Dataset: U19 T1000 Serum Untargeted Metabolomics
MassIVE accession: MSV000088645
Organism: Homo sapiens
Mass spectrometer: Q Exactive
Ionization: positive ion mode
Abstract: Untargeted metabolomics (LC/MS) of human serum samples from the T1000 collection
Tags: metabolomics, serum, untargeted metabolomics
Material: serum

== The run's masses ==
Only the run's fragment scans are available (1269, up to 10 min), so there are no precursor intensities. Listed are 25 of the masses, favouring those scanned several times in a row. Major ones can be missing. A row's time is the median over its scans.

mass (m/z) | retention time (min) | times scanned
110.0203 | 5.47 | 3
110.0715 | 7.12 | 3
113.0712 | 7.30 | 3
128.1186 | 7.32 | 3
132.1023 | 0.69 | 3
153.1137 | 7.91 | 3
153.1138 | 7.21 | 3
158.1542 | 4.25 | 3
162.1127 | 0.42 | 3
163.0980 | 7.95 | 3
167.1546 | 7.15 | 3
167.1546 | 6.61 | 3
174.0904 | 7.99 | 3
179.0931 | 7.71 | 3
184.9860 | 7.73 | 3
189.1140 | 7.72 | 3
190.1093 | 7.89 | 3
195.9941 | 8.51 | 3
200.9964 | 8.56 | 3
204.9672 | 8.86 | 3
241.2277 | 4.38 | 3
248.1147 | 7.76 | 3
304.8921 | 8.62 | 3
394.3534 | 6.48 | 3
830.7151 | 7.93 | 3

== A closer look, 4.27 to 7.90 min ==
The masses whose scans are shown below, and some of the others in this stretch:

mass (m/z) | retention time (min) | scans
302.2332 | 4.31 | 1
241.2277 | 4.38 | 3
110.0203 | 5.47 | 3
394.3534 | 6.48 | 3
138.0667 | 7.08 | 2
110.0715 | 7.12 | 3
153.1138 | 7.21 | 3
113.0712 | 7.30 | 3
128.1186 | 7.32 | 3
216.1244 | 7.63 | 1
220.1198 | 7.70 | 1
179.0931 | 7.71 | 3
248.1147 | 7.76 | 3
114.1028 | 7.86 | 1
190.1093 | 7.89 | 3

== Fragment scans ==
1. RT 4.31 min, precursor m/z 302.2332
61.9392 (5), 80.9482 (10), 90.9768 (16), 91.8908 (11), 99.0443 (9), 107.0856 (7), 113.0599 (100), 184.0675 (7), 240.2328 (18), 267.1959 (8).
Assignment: Likely formula C16H28O4 ([M+NH4]+, ion C16H32NO4+).
Fragment ions:
- 99.0443 C5H7O2+
- 107.0856 C8H11+
- 113.0599 C6H9O2+
- 240.2328 C15H30NO+
- 267.1959 C16H27O3+

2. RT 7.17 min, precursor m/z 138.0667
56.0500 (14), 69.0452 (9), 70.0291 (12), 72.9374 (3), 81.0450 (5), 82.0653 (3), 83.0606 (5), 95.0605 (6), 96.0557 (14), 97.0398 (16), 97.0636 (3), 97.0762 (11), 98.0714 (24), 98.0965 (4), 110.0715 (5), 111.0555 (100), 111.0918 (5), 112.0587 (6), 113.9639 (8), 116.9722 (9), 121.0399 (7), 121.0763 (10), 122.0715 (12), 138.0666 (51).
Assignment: Best ion formula, uncertain: C6H8N3O+.
Fragment ions:
- 56.0500 C3H6N+
- 69.0452 C3H5N2+
- 70.0291 C3H4NO+
- 81.0450 C4H5N2+
- 83.0606 C4H7N2+
- 95.0605 C5H7N2+
- 96.0557 C4H6N3+
- 97.0398 C4H5N2O+
- 110.0715 C5H8N3+
- 111.0555 C5H7N2O+
- 121.0399 C6H5N2O+
- 138.0666 C6H8N3O+ precursor

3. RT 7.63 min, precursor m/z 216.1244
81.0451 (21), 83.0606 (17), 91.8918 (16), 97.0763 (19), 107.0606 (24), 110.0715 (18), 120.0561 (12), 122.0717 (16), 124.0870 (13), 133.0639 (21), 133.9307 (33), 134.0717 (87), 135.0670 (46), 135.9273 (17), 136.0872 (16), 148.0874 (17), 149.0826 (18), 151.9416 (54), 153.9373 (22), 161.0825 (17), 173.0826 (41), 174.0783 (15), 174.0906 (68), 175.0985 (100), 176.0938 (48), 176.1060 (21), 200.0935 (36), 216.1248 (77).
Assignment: Ion formula C11H14N5+; adduct and structure open.
Fragment ions:
- 81.0451 C4H5N2+
- 83.0606 C4H7N2+
- 97.0763 C5H9N2+
- 107.0606 C6H7N2+
- 110.0715 C5H8N3+
- 120.0561 C6H6N3+
- 122.0717 C6H8N3+
- 124.0870 C6H10N3+
- 133.0639 C7H7N3+•
- 134.0717 C7H8N3+
- 135.0670 C6H7N4+
- 136.0872 C7H10N3+
- 148.0874 C8H10N3+
- 149.0826 C7H9N4+
- 161.0825 C8H9N4+
- 173.0826 C9H9N4+
- 174.0783 C8H8N5+
- 174.0906 C9H10N4+•
- 175.0985 C9H11N4+
- 176.0938 C8H10N5+
- 176.1060 C9H12N4+•
- 200.0935 C10H10N5+
- 216.1248 C11H14N5+ precursor

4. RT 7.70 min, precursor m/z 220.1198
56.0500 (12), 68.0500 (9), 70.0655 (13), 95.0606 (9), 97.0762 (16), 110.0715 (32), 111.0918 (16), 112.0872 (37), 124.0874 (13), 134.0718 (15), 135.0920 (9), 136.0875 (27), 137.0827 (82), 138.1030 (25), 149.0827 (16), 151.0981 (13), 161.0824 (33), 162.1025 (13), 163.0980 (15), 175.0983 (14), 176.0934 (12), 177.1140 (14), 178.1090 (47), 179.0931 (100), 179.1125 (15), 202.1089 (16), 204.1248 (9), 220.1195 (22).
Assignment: Best ion formula, uncertain: C10H14N5O+.
Fragment ions:
- 56.0500 C3H6N+
- 68.0500 C4H6N+
- 70.0655 C4H8N+
- 95.0606 C5H7N2+
- 97.0762 C5H9N2+
- 110.0715 C5H8N3+
- 111.0918 C6H11N2+
- 112.0872 C5H10N3+
- 124.0874 C6H10N3+
- 134.0718 C7H8N3+
- 135.0920 C8H11N2+
- 136.0875 C7H10N3+
- 137.0827 C6H9N4+
- 138.1030 C7H12N3+
- 149.0827 C7H9N4+
- 151.0981 C7H11N4+
- 161.0824 C8H9N4+
- 162.1025 C9H12N3+
- 163.0980 C8H11N4+
- 175.0983 C9H11N4+
- 176.0934 C8H10N5+
- 178.1090 C8H12N5+
- 179.0931 C8H11N4O+
- 202.1089 C10H12N5+
- 220.1195 C10H14N5O+ precursor

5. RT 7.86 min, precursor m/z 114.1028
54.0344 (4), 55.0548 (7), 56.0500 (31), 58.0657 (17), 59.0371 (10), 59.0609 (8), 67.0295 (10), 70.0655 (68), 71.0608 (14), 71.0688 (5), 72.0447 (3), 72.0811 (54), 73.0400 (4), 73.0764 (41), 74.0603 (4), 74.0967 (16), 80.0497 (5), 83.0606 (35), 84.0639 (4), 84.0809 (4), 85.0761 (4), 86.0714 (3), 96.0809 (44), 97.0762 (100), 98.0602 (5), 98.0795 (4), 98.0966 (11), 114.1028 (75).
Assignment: Ion formula C5H12N3+; adduct and structure open.
Fragment ions:
- 55.0548 C4H7+
- 56.0500 C3H6N+
- 58.0657 C3H8N+
- 59.0609 C2H7N2+
- 70.0655 C4H8N+
- 71.0608 C3H7N2+
- 72.0811 C4H10N+
- 73.0764 C3H9N2+
- 74.0967 C4H12N+
- 83.0606 C4H7N2+
- 97.0762 C5H9N2+
- 114.1028 C5H12N3+ precursor

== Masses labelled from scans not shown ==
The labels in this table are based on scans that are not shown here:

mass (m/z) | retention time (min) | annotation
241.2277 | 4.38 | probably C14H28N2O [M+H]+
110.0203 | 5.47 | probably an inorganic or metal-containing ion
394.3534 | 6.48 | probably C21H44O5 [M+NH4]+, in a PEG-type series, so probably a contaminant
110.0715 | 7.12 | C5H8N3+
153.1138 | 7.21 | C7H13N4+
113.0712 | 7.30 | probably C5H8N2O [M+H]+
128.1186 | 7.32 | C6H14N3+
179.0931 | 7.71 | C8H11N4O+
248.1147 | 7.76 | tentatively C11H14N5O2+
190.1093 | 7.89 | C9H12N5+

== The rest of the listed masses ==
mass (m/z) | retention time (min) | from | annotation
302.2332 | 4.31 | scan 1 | probably C16H28O4 [M+NH4]+
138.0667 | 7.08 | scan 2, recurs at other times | tentatively C6H8N3O+ (perhaps background, or a peak's tail)
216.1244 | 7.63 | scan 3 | C11H14N5+
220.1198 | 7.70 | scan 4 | tentatively C10H14N5O+
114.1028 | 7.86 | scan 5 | C5H12N3+